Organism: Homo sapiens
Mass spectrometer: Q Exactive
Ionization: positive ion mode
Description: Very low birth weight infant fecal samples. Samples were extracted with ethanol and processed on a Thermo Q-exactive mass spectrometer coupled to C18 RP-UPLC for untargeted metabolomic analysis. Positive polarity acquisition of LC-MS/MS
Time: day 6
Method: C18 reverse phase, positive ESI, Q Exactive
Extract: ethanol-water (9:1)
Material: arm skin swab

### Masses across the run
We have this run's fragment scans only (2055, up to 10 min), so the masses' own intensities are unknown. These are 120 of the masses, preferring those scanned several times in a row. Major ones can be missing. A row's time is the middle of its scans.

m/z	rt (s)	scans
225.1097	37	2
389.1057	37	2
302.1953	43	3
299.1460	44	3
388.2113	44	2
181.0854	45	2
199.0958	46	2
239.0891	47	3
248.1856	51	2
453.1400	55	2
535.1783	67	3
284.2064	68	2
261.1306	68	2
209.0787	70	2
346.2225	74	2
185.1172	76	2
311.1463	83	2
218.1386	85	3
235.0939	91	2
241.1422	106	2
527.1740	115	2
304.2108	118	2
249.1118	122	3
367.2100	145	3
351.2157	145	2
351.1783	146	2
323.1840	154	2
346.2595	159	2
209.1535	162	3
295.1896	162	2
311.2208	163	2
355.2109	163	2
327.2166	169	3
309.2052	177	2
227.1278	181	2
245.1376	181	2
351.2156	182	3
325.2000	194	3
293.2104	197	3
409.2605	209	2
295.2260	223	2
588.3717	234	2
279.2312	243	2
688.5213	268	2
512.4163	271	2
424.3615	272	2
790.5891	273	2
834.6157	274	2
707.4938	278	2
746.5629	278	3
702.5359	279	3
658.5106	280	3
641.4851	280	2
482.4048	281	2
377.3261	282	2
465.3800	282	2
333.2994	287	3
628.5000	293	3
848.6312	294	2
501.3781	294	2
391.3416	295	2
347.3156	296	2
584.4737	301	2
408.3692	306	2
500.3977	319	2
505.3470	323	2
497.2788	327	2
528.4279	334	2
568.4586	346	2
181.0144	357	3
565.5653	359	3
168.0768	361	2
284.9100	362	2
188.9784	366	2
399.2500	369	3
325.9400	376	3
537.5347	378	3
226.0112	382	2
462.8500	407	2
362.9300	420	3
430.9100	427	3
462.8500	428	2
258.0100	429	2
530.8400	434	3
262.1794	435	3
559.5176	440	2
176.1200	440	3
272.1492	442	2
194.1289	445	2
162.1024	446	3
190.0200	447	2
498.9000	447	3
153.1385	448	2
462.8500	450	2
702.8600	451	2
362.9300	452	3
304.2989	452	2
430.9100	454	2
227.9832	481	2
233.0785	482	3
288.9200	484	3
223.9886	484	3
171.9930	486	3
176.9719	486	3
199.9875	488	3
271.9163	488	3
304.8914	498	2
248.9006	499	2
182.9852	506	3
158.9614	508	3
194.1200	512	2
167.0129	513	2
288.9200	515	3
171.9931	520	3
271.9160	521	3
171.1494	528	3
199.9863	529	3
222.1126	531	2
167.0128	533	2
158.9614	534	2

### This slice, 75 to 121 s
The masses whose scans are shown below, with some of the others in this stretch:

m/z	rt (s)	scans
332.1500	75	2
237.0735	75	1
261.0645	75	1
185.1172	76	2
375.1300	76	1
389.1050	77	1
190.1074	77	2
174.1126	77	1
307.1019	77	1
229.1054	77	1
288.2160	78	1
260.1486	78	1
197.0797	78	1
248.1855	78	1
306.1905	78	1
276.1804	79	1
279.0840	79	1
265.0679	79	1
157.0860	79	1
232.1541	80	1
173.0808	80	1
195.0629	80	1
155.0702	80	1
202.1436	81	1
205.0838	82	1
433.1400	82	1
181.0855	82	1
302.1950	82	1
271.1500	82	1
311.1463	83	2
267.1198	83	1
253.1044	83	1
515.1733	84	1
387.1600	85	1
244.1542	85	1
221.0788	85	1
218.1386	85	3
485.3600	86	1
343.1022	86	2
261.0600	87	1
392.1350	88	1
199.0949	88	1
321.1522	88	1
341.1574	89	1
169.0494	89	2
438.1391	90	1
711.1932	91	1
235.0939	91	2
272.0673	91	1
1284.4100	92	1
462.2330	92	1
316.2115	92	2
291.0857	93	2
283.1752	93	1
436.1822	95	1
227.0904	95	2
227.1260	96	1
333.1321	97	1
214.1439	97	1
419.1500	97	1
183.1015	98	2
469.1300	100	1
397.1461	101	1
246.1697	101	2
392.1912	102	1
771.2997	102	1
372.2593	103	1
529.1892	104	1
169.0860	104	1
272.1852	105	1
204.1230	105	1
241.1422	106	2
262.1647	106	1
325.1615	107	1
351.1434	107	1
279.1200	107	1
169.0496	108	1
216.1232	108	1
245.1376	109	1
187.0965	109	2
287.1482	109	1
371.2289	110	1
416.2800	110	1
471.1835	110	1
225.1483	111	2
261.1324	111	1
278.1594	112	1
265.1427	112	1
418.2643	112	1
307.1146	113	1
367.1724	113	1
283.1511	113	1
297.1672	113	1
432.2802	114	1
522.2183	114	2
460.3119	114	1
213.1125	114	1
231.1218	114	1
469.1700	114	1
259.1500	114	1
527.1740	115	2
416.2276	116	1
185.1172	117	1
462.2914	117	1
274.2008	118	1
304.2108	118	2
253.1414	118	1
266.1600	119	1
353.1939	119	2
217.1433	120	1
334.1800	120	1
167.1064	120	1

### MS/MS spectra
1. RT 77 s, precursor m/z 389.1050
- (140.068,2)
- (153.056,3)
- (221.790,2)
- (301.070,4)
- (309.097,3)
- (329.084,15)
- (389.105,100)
C14H22NaO11+; most likely C14H22O11 as [M+Na]+. No structure assigned. This ion alone may not settle the call. Confidence 0.90.
Peaks: m/z 153.056 C8H9O3+; m/z 329.084 C12H18NaO9+ (loss of C2H4O2); m/z 389.105 precursor

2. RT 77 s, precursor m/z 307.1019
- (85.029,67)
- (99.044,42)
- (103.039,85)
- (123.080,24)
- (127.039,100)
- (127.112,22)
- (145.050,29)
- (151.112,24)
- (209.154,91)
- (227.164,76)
C12H19O9+; most likely C12H18O9 as [M+H]+. No structure assigned. Confidence 0.81.
Peaks: m/z 85.029 C4H5O2+; m/z 99.044 C5H7O2+; m/z 103.039 C4H7O3+; m/z 127.039 C6H7O3+; m/z 127.112 C8H15O+; m/z 145.050 C6H9O4+; m/z 151.112 C10H15O+

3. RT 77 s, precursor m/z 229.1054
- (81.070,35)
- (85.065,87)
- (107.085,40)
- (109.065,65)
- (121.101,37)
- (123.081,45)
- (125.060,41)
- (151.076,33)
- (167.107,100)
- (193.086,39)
C11H17O5+; most likely C11H16O5 as [M+H]+. No structure assigned. A better scan would help confirm this. Confidence 0.73.
Peaks: m/z 81.070 C6H9+; m/z 85.065 C5H9O+; m/z 107.085 C8H11+; m/z 109.065 C7H9O+; m/z 125.060 C7H9O2+; m/z 167.107 C10H15O2+ (loss of CH2O3); m/z 193.086 C11H13O3+ (loss of 2 H2O)

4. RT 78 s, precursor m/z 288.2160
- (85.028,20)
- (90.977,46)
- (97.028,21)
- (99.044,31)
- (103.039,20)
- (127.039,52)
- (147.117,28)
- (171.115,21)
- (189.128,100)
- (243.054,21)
Best ion formula, uncertain: C15H30NO4+. A better scan would help confirm this. Confidence 0.68.
Peaks: m/z 85.028 C4H5O2+; m/z 97.028 C5H5O2+; m/z 99.044 C5H7O2+; m/z 103.039 C4H7O3+; m/z 127.039 C6H7O3+; m/z 147.117 C11H15+; m/z 189.128 C13H17O+

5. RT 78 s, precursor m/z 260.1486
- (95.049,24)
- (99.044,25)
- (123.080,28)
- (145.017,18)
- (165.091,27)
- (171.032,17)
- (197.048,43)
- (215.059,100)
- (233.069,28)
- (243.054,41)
Best ion formula, uncertain: C12H22NO5+. A better scan would help confirm this. Much of the strong signal is not assigned to this ion.

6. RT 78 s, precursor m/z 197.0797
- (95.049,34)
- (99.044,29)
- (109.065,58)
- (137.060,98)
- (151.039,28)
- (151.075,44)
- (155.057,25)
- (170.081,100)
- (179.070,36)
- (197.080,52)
The ion is C10H13O4+. A better scan would help confirm this. Confidence 0.98.
Ranked candidates for C10H12O4 [M+H]+: Cantharidin, CC12C(=O)OC(=O)C1(C)C1CCC2O1: 20%; 4Hydroxy3MEthoxyPhenylPropionic acid, COc1cc(CCC(=O)O)ccc1O: 5%; Furanone A, CCCC1=C(C=CC(=O)O)C(=O)CO1: 3%; COc1ccc(CCC(=O)O)cc1O: 3%; none of these: 69%
Peaks: m/z 95.049 C6H7O+; m/z 99.044 C5H7O2+ (loss of C5H6O2); m/z 109.065 C7H9O+ (loss of C3H4O3); m/z 137.060 C8H9O2+ (loss of C2H4O2); m/z 151.039 C8H7O3+ (loss of C2H6O); m/z 151.075 C9H11O2+ (loss of CH2O2); m/z 179.070 C10H11O3+ (loss of H2O); m/z 197.080 precursor

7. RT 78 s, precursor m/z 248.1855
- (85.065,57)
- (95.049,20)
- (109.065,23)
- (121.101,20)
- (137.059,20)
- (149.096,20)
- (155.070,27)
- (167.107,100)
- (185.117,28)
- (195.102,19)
C12H26NO4+; most likely C12H22O4 as [M+NH4]+. No structure assigned. Confidence 0.81.
Peaks: m/z 85.065 C5H9O+; m/z 95.049 C6H7O+; m/z 109.065 C7H9O+; m/z 149.096 C10H13O+; m/z 167.107 C10H15O2+; m/z 185.117 C10H17O3+

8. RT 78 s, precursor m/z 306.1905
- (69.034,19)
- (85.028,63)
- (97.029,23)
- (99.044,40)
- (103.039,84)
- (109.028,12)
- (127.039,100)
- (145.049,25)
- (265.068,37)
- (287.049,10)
C14H28NO6+; most likely C14H24O6 as [M+NH4]+. No structure assigned. Confidence 0.85.
Peaks: m/z 69.034 C4H5O+; m/z 85.028 C4H5O2+; m/z 97.029 C5H5O2+; m/z 99.044 C5H7O2+; m/z 103.039 C4H7O3+; m/z 109.028 C6H5O2+; m/z 127.039 C6H7O3+; m/z 145.049 C6H9O4+

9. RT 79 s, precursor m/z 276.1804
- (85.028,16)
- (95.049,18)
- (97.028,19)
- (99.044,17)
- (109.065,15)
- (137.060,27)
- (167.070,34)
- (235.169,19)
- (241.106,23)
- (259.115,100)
Best ion formula, uncertain: C13H26NO5+. This ion alone may not settle the call. Much of the strong signal is not assigned to this ion.

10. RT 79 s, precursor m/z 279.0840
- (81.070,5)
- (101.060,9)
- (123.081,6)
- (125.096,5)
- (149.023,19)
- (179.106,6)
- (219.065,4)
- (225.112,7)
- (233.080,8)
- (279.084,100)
C12H16NaO6+; most likely C12H16O6 as [M+Na]+. No structure assigned. Confidence 0.93.
Peaks: m/z 81.070 C6H9+; m/z 101.060 C5H9O2+; m/z 149.023 C8H5O3+; m/z 219.065 C12H11O4+; m/z 279.084 precursor

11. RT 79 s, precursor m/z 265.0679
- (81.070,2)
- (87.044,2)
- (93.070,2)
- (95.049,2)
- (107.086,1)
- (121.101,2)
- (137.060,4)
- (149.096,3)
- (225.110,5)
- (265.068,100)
The ion is C11H14NaO6+. This ion alone may not settle the call. Confidence 0.91.
Peaks: m/z 81.070 C6H9+; m/z 87.044 C4H7O2+; m/z 93.070 C7H9+; m/z 95.049 C6H7O+; m/z 107.086 C8H11+; m/z 137.060 C8H9O2+; m/z 265.068 precursor

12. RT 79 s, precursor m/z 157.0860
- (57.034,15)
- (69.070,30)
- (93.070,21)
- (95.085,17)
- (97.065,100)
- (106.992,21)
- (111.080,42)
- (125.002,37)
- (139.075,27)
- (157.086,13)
C8H13O3+; most likely C8H12O3 as [M+H]+. No structure assigned. Confidence 0.89.
Peaks: m/z 57.034 C3H5O+; m/z 69.070 C5H9+ (loss of C3H4O3); m/z 93.070 C7H9+ (loss of CH2O2 + H2O); m/z 95.085 C7H11+ (loss of CH2O3); m/z 97.065 C6H9O+ (loss of C2H4O2); m/z 111.080 C7H11O+ (loss of CH2O2); m/z 139.075 C8H11O2+ (loss of H2O); m/z 157.086 precursor

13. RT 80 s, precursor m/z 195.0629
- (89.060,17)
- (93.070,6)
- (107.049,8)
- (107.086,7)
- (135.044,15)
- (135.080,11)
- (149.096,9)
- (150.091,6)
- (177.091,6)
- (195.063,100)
Best ion formula, uncertain: C8H12NaO4+. A better scan would help confirm this. Confidence 0.77.
Peaks: m/z 89.060 C4H9O2+; m/z 93.070 C7H9+; m/z 107.049 C7H7O+; m/z 135.044 C8H7O2+; m/z 195.063 precursor

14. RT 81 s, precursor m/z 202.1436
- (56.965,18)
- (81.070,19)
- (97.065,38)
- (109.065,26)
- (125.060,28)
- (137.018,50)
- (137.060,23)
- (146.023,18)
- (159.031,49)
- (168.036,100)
C10H20NO3+; most likely C10H16O3 as [M+NH4]+. No structure assigned. Much of the strong signal is not assigned to this ion.

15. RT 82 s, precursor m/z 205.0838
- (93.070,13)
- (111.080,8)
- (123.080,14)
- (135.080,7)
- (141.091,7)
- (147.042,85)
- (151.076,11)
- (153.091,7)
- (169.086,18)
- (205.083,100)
Best ion formula, uncertain: C10H14NaO3+. Confidence 0.65.
Ranked candidates for C10H14O3 [M+Na]+: 2,2,6-trimethyl-7,7a-dihydro-3aH-1,3-benzodioxol-4-one, CC1=CC(=O)C2OC(C)(C)OC2C1: 5%; 2,2-dimethyl-4,4a,8,8a-tetrahydro-1,3-benzodioxin-5-one, CC1(C)OCC2C(=O)C=CCC2O1: 4%; 2,2,3a-trimethyl-4,7a-dihydro-1,3-benzodioxol-5-one, CC1(C)OC2C=CC(=O)CC2(C)O1: 3%; none of these: 88%
Peaks: m/z 93.070 C7H9+; m/z 111.080 C7H11O+ (loss of C3H3NaO2); m/z 135.080 C9H11O+ (loss of CH3NaO2); m/z 141.091 C8H13O2+ (loss of C2HNaO); m/z 147.042 C7H8NaO2+ (loss of C3H6O); m/z 151.076 C9H11O2+ (loss of CH3NaO); m/z 153.091 C9H13O2+ (loss of CHNaO); m/z 169.086 C9H13O3+ (loss of CHNa); m/z 205.083 precursor

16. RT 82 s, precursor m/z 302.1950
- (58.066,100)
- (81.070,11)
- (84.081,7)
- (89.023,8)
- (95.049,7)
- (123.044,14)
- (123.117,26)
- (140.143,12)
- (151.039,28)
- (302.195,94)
Best ion formula, uncertain: C15H28NO5+. Confidence 0.50.
Ranked candidates for C15H27NO5 [M+H]+: CC1(C)CC(OC(=O)CCC(=O)OCCO)CC(C)(C)N1: 38%; none of these: 62%
Peaks: m/z 58.066 C3H8N+; m/z 81.070 C6H9+; m/z 84.081 C5H10N+; m/z 89.023 C3H5O3+; m/z 95.049 C6H7O+; m/z 123.044 C7H7O2+; m/z 123.117 C9H15+; m/z 140.143 C9H18N+; m/z 151.039 C8H7O3+; m/z 302.195 precursor

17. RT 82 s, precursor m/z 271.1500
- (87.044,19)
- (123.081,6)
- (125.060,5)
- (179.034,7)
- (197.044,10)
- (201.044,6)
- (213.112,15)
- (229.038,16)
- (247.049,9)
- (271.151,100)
Best ion formula, uncertain: C12H24NaO5+.

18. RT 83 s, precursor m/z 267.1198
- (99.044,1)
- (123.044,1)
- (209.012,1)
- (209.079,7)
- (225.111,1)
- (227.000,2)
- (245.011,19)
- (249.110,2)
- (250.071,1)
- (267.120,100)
The ion is C12H20NaO5+. A better scan would help confirm this.

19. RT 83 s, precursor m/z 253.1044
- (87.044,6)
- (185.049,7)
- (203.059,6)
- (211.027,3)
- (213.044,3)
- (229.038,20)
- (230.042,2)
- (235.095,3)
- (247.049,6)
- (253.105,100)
C11H18NaO5+; most likely C11H18O5 as [M+Na]+. No structure assigned.

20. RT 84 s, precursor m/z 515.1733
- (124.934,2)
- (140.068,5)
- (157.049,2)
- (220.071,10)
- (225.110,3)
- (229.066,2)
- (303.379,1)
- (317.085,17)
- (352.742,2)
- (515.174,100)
Best ion formula, uncertain: C21H32NaO13+. Confidence 0.68.
Peaks: m/z 157.049 C7H9O4+; m/z 220.071 C10H13NaO4+•; m/z 225.110 C10H18NaO4+; m/z 229.066 C17H9O+; m/z 317.085 C11H18NaO9+; m/z 515.174 precursor

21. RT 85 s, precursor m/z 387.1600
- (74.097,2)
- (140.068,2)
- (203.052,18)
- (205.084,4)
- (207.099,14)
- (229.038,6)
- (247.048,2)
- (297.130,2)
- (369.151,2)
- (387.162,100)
C16H28NaO9+; most likely C16H28O9 as [M+Na]+. No structure assigned. Confidence 0.82.
Peaks: m/z 203.052 C6H12NaO6+; m/z 205.084 C10H14NaO3+; m/z 207.099 C10H16NaO3+; m/z 297.130 C13H22NaO6+ (loss of C3H6O3); m/z 369.151 C16H26NaO8+ (loss of H2O); m/z 387.162 precursor

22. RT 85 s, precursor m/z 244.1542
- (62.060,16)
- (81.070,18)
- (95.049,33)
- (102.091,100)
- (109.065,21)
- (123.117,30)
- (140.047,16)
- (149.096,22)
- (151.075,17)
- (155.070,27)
Best ion formula, uncertain: C12H22NO4+. Confidence 0.81.
Peaks: m/z 81.070 C6H9+; m/z 95.049 C6H7O+; m/z 109.065 C7H9O+; m/z 123.117 C9H15+; m/z 140.047 C7H8O3+•; m/z 149.096 C10H13O+; m/z 151.075 C9H11O2+; m/z 155.070 C8H11O3+ (loss of C4H11NO)

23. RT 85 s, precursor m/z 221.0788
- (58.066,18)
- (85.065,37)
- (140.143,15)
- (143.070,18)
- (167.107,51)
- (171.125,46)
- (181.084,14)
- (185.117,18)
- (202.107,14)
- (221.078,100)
Best ion formula, uncertain: C10H14NaO4+. A better scan would help confirm this.

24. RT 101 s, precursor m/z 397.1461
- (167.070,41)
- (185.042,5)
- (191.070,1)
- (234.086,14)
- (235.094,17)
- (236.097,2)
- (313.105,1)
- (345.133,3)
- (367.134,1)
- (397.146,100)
[M+Na]+ of C17H26O9; a weak lead is Dihydrosyringin, COc1cc(CCCO)cc(OC)c1OC1OC(CO)C(O)C(O)C1O or something close to it. Confidence 0.51.
Ranked candidates for C17H26O9 [M+Na]+: Dihydrosyringin, COc1cc(CCCO)cc(OC)c1OC1OC(CO)C(O)C(O)C1O: 41%; none of these: 59%
Peaks: m/z 167.070 C9H11O3+; m/z 185.042 C6H10NaO5+; m/z 234.086 C11H15NaO4+•; m/z 235.094 C11H16NaO4+; m/z 397.146 precursor

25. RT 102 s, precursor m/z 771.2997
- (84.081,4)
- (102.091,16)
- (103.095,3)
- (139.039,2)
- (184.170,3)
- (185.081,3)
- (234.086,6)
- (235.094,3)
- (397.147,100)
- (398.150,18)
Elutes with scan 24, and the two masses fit one molecule, C17H26O9, as [M+Na]+ there and [2M+Na]+ here. The ion is then C34H52NaO18+.

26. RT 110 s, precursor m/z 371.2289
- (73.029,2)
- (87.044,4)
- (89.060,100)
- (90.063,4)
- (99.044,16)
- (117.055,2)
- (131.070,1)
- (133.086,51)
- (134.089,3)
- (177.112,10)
[M+H]+ of C16H34O9: Octaethylene glycol, OCCOCCOCCOCCOCCOCCOCCOCCO. Confidence 0.91. Likely class: Organooxygen compounds.
Ranked candidates for C16H34O9 [M+H]+: Octaethylene glycol, OCCOCCOCCOCCOCCOCCOCCOCCO: 91%; none of these: 9%
Peaks: m/z 89.060 C4H9O2+; m/z 99.044 C5H7O2+; m/z 133.086 C6H13O3+; m/z 177.112 C8H17O4+

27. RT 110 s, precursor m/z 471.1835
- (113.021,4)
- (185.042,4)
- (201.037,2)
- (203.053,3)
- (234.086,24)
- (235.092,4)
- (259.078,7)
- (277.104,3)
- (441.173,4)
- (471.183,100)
C20H32NaO11+; most likely C20H32O11 as [M+Na]+. No structure assigned. Confidence 1.00. Likely class: Benzene and substituted derivatives.
Ranked candidates for C20H32O11 [M+Na]+: COc1cc(CCCO)cc(OC)c1OC(CO)COC1OC(CO)C(O)C(O)C1O (in silico): 19%; COc1cc(OC(CO)COC2OC(CO)C(O)C(O)C2O)c(OC)cc1CCCO: 13%; none of these: 68%
Peaks: m/z 113.021 C3H6NaO3+; m/z 185.042 C6H10NaO5+; m/z 201.037 C6H10NaO6+; m/z 203.053 C6H12NaO6+; m/z 234.086 C11H15NaO4+•; m/z 259.078 C9H16NaO7+; m/z 277.104 C13H18NaO5+; m/z 441.173 C19H30NaO10+ (loss of CH2O); m/z 471.183 precursor

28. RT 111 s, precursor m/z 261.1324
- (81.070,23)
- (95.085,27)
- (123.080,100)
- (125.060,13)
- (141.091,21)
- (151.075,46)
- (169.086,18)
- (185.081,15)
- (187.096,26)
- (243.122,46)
C12H21O6+; most likely C12H20O6 as [M+H]+. No structure assigned. Confidence 0.81.
Peaks: m/z 81.070 C6H9+; m/z 95.085 C7H11+; m/z 125.060 C7H9O2+; m/z 141.091 C8H13O2+; m/z 151.075 C9H11O2+; m/z 169.086 C9H13O3+ (loss of C3H8O3); m/z 185.081 C9H13O4+ (loss of C3H8O2); m/z 187.096 C9H15O4+ (loss of C3H6O2); m/z 243.122 C12H19O5+ (loss of H2O)

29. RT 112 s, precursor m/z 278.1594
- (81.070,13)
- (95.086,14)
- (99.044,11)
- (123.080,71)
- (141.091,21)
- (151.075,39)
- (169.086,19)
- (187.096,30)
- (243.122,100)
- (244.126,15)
Appears at about the same time as scan 28, and the two masses fit one molecule, C12H20O6, as [M+H]+ there and [M+NH4]+ here. That would make the ion C12H24NO6+.
Peaks: m/z 81.070 C6H9+; m/z 95.086 C7H11+; m/z 99.044 C5H7O2+; m/z 141.091 C8H13O2+; m/z 151.075 C9H11O2+; m/z 169.086 C9H13O3+; m/z 187.096 C9H15O4+ (loss of C3H9NO2); m/z 243.122 C12H19O5+ (loss of H2O + NH3)

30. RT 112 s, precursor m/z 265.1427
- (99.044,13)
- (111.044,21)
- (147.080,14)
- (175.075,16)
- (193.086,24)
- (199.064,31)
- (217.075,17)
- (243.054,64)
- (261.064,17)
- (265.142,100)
The ion is C15H21O4+. A better scan would help confirm this. Confidence 0.97.
Peaks: m/z 99.044 C5H7O2+; m/z 111.044 C6H7O2+; m/z 147.080 C10H11O+; m/z 175.075 C11H11O2+ (loss of C4H10O2); m/z 193.086 C11H13O3+ (loss of C4H8O); m/z 265.142 precursor

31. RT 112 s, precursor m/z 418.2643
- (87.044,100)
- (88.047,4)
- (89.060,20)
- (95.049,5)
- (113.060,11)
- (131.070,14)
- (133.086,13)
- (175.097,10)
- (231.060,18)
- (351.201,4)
[M+NH4]+ of C17H36O10; a weak lead is COC(O)COCCOCCOCCOCCOCCOCCOCCO or something close to it. Confidence 0.50.
Ranked candidates for C17H36O10 [M+NH4]+: COC(O)COCCOCCOCCOCCOCCOCCOCCO: 17%; none of these: 83%
Peaks: m/z 87.044 C4H7O2+; m/z 89.060 C4H9O2+; m/z 95.049 C6H7O+; m/z 113.060 C6H9O2+; m/z 131.070 C6H11O3+; m/z 133.086 C6H13O3+; m/z 175.097 C8H15O4+; m/z 351.201 C16H31O8+

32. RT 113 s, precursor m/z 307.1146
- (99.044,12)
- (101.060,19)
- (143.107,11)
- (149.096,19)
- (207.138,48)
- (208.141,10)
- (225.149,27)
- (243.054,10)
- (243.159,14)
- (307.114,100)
Best ion formula, uncertain: C14H20NaO6+. This ion alone may not settle the call. Confidence 0.68.
Peaks: m/z 99.044 C5H7O2+; m/z 101.060 C5H9O2+; m/z 143.107 C8H15O2+; m/z 149.096 C10H13O+; m/z 307.114 precursor

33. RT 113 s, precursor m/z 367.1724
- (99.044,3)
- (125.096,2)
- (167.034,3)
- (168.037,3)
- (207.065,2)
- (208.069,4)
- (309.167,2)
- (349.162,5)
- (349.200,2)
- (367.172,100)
C17H28NaO7+; most likely C17H28O7 as [M+Na]+. No structure assigned. Confidence 0.76.
Peaks: m/z 99.044 C5H7O2+; m/z 167.034 C8H7O4+; m/z 309.167 C15H26NaO5+ (loss of C2H2O2); m/z 349.162 C17H26NaO6+ (loss of H2O); m/z 367.172 precursor

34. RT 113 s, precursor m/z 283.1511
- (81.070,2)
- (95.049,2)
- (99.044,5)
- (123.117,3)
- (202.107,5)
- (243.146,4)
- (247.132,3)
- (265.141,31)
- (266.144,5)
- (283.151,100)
C13H24NaO5+; most likely C13H24O5 as [M+Na]+. No structure assigned. Confidence 0.74.
Peaks: m/z 81.070 C6H9+; m/z 95.049 C6H7O+; m/z 99.044 C5H7O2+; m/z 123.117 C9H15+; m/z 265.141 C13H22NaO4+ (loss of H2O); m/z 283.151 precursor

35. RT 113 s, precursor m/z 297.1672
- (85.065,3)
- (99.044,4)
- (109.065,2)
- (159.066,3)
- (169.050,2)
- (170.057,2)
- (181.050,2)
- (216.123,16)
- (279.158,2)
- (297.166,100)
Best ion formula, uncertain: C14H26NaO5+.

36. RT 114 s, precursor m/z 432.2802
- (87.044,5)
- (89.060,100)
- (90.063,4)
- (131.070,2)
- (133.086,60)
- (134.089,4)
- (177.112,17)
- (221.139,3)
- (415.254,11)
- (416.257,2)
Likely Nonaethylene glycol, OCCOCCOCCOCCOCCOCCOCCOCCOCCO (C18H38O10, [M+NH4]+). Confidence 0.88. Likely class: Organooxygen compounds.
Ranked candidates for C18H38O10 [M+NH4]+: Nonaethylene glycol, OCCOCCOCCOCCOCCOCCOCCOCCOCCO: 88%; none of these: 12%
Peaks: m/z 87.044 C4H7O2+; m/z 89.060 C4H9O2+; m/z 133.086 C6H13O3+; m/z 177.112 C8H17O4+; m/z 415.254 C18H39O10+ (loss of NH3)

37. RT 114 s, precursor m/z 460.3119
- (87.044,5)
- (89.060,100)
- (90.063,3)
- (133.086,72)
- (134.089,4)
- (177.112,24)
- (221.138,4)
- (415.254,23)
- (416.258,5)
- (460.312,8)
Tentatively PEG-10EO, CCOCCOCCOCCOCCOCCOCCOCCOCCOCCO (C20H42O10, [M+NH4]+). Confidence 0.54. Likely class: Organooxygen compounds.
Ranked candidates for C20H42O10 [M+NH4]+: PEG-10EO, CCOCCOCCOCCOCCOCCOCCOCCOCCOCCO: 54%; none of these: 46%
Peaks: m/z 87.044 C4H7O2+; m/z 89.060 C4H9O2+; m/z 133.086 C6H13O3+; m/z 177.112 C8H17O4+; m/z 221.138 C10H21O5+; m/z 415.254 C18H39O10+ (loss of C2H7N); m/z 460.312 precursor

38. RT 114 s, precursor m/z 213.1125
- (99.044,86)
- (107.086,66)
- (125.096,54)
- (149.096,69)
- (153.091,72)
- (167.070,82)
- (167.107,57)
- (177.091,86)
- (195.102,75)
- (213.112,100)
The ion is C11H17O4+. Confidence 1.00.
Peaks: m/z 99.044 C5H7O2+; m/z 107.086 C8H11+; m/z 149.096 C10H13O+ (loss of CH2O2 + H2O); m/z 153.091 C9H13O2+ (loss of C2H4O2); m/z 167.070 C9H11O3+ (loss of C2H6O); m/z 167.107 C10H15O2+ (loss of CH2O2); m/z 177.091 C11H13O2+ (loss of 2 H2O); m/z 195.102 C11H15O3+ (loss of H2O); m/z 213.112 precursor

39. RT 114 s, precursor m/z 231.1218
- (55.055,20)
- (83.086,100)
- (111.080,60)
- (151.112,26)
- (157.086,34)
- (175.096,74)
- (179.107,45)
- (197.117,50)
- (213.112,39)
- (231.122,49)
C11H19O5+; most likely C11H18O5 as [M+H]+. No structure assigned. Confidence 0.80.
Ranked candidates for C11H18O5 [M+H]+: 8-(oxiran-2-ylmethoxy)-8-oxooctanoic acid, O=C(O)CCCCCCC(=O)OCC1CO1: 12%; none of these: 88%
Peaks: m/z 55.055 C4H7+; m/z 83.086 C6H11+; m/z 111.080 C7H11O+; m/z 151.112 C10H15O+ (loss of CH4O4); m/z 157.086 C8H13O3+ (loss of C3H6O2); m/z 175.096 C8H15O4+ (loss of C3H4O); m/z 213.112 C11H17O4+ (loss of H2O); m/z 231.122 precursor

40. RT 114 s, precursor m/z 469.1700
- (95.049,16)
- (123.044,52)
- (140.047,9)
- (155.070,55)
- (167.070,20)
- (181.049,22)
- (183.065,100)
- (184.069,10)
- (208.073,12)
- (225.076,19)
C22H29O11+; most likely C22H28O11 as [M+H]+. No structure assigned. Confidence 0.94.
Ranked candidates for C22H28O11 [M+H]+: COc1cc(C(=O)C(CO)Oc2c(OC)cc(C(O)C(O)CO)cc2OC)cc(OC)c1O (in silico): 13%; none of these: 87%
Peaks: m/z 95.049 C6H7O+; m/z 123.044 C7H7O2+; m/z 155.070 C8H11O3+; m/z 167.070 C9H11O3+; m/z 181.049 C9H9O4+; m/z 183.065 C9H11O4+; m/z 208.073 C11H12O4+•; m/z 225.076 C11H13O5+

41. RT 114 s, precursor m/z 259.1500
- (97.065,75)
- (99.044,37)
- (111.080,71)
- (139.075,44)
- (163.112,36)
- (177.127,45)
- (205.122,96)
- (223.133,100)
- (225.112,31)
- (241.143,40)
Not annotated.

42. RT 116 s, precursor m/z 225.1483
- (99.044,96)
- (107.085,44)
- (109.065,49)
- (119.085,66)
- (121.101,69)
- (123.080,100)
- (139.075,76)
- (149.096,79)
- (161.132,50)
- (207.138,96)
The ion is C13H21O3+. Confidence 1.00.
Peaks: m/z 99.044 C5H7O2+; m/z 107.085 C8H11+; m/z 109.065 C7H9O+; m/z 119.085 C9H11+; m/z 139.075 C8H11O2+ (loss of C5H10O); m/z 149.096 C10H13O+ (loss of C3H8O2); m/z 161.132 C12H17+ (loss of CH2O2 + H2O); m/z 207.138 C13H19O2+ (loss of H2O)

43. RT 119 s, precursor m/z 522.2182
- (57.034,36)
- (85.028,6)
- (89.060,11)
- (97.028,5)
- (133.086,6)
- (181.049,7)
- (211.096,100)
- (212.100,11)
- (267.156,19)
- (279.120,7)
Best ion formula, uncertain: C22H36NO13+. Confidence 0.53.
Peaks: m/z 57.034 C3H5O+; m/z 85.028 C4H5O2+; m/z 89.060 C4H9O2+; m/z 97.028 C5H5O2+; m/z 133.086 C6H13O3+; m/z 181.049 C9H9O4+; m/z 211.096 C11H15O4+

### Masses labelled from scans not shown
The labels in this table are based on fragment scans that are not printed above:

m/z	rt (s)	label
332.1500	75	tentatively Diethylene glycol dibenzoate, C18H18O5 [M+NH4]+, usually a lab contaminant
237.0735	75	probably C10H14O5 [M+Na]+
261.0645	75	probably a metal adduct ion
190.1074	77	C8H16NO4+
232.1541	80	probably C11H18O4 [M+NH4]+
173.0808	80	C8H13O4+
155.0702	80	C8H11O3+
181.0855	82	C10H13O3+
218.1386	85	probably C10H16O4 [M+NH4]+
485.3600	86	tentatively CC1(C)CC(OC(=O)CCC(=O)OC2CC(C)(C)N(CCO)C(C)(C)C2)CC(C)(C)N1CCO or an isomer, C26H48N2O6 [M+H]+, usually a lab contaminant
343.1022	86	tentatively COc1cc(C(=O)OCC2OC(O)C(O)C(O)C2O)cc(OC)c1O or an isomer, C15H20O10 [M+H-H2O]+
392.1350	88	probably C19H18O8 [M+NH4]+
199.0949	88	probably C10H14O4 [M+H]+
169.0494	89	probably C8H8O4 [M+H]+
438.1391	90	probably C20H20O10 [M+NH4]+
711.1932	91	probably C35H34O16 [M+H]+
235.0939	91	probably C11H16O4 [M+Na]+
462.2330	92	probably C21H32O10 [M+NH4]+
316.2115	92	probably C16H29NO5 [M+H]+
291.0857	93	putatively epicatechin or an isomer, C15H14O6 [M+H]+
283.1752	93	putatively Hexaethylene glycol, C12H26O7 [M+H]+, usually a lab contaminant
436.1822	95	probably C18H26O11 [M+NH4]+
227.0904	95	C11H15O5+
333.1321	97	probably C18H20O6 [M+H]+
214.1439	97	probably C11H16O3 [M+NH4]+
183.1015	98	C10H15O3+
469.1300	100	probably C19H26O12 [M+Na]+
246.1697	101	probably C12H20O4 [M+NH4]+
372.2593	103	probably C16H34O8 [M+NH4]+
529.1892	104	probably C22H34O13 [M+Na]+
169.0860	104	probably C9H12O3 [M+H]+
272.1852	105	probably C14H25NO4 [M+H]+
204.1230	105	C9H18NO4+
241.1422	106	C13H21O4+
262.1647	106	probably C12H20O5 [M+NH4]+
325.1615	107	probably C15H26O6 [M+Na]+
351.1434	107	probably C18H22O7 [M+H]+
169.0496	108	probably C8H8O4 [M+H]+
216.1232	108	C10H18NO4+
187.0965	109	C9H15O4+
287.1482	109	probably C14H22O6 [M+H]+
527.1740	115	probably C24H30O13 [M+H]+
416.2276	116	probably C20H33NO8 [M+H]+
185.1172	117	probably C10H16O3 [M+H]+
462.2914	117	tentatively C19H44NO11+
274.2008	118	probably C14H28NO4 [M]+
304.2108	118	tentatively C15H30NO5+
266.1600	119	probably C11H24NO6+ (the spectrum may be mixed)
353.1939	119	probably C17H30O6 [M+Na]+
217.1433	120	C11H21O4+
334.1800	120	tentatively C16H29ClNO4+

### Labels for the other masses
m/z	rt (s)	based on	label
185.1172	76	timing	probably [M+H]+ of the molecule that gives 202.1436 (C10H16O3)
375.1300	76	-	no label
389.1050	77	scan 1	probably C14H22O11 [M+Na]+
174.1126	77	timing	probably [M+NH4]+ of the molecule that gives 157.0860 (C8H12O3)
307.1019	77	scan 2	probably C12H18O9 [M+H]+
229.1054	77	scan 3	probably C11H16O5 [M+H]+
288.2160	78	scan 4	tentatively C15H30NO4+
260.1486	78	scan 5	tentatively C12H22NO5+ (the spectrum may be mixed)
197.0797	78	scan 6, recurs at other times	probably C10H13O4+ (perhaps background, or a peak's tail)
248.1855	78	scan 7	probably C12H22O4 [M+NH4]+
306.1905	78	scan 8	probably C14H24O6 [M+NH4]+
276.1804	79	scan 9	tentatively C13H26NO5+ (the spectrum may be mixed)
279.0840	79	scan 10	probably C12H16O6 [M+Na]+
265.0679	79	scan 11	probably C11H14NaO6+
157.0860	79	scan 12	probably C8H12O3 [M+H]+
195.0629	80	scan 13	tentatively C8H12NaO4+
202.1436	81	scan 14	probably C10H16O3 [M+NH4]+ (the spectrum may be mixed)
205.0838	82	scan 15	tentatively C10H14NaO3+
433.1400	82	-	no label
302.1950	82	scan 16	tentatively C15H28NO5+
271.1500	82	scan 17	tentatively C12H24NaO5+
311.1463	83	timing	probably [M+Na]+ of the molecule that gives 306.1905 (C14H24O6)
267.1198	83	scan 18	probably C12H20NaO5+
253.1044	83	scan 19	probably C11H18O5 [M+Na]+
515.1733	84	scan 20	tentatively C21H32NaO13+
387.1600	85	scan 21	probably C16H28O9 [M+Na]+
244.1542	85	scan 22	tentatively C12H22NO4+
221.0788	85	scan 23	tentatively C10H14NaO4+
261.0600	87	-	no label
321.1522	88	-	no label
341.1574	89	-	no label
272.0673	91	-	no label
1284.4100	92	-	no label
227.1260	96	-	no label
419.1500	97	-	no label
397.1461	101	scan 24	tentatively Dihydrosyringin or an isomer, C17H26O9 [M+Na]+
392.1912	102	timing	probably [M+NH4]+ of the molecule that gives 397.1461 (tentatively Dihydrosyringin or an isomer)
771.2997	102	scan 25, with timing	probably [2M+Na]+ of the molecule that gives 397.1461 (tentatively Dihydrosyringin or an isomer)
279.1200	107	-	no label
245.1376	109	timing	probably [M+H]+ of the molecule that gives 262.1647 (C12H20O5)
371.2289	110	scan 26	Octaethylene glycol, C16H34O9 [M+H]+, usually a lab contaminant
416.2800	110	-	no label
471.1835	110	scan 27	probably C20H32O11 [M+Na]+
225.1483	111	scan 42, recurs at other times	C13H21O3+ (perhaps background, or a peak's tail)
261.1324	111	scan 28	probably C12H20O6 [M+H]+
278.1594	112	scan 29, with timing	probably [M+NH4]+ of the molecule that gives 261.1324 (C12H20O6)
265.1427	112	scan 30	probably C15H21O4+
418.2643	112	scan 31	tentatively COC(O)COCCOCCOCCOCCOCCOCCOCCO or an isomer, C17H36O10 [M+NH4]+, usually a lab contaminant
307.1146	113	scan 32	tentatively C14H20NaO6+
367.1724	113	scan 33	probably C17H28O7 [M+Na]+
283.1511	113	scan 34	probably C13H24O5 [M+Na]+
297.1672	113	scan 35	tentatively C14H26NaO5+
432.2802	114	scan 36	likely Nonaethylene glycol, C18H38O10 [M+NH4]+, usually a lab contaminant
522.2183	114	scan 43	tentatively C22H36NO13+
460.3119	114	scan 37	tentatively PEG-10EO, C20H42O10 [M+NH4]+, usually a lab contaminant
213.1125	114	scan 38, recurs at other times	C11H17O4+ (perhaps background, or a peak's tail)
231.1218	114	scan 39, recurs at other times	probably C11H18O5 [M+H]+ (perhaps background, or a peak's tail)
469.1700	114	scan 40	probably C22H28O11 [M+H]+
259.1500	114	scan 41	no label
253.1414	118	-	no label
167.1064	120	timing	probably [M+H-H2O]+ of the molecule that gives 185.1172 (C10H16O3)

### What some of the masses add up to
- At 78 s, 2 masses probably come from one molecule, C14H24O6: 306.1905 [M+NH4]+ and 311.1463 [M+Na]+.
- At 79 s, 2 masses probably come from one molecule, C8H12O3: 157.0860 [M+H]+ and 174.1126 [M+NH4]+.
- At 81 s, 2 masses probably come from one molecule, C10H16O3: 202.1436 [M+NH4]+ and 185.1172 [M+H]+.
- At 101 s, 3 masses probably come from one molecule, tentatively Dihydrosyringin or an isomer (C17H26O9): 397.1461 [M+Na]+, 392.1912 [M+NH4]+ and 771.2997 [2M+Na]+.
- At 106 s, 2 masses probably come from one molecule, C12H20O5: 262.1647 [M+NH4]+ and 245.1376 [M+H]+.
- At 111 s, 2 masses probably come from one molecule, C12H20O6: 261.1324 [M+H]+ and 278.1594 [M+NH4]+.
- At 117 s, 2 masses probably come from one molecule, C10H16O3: 185.1172 [M+H]+ and 167.1064 [M+H-H2O]+.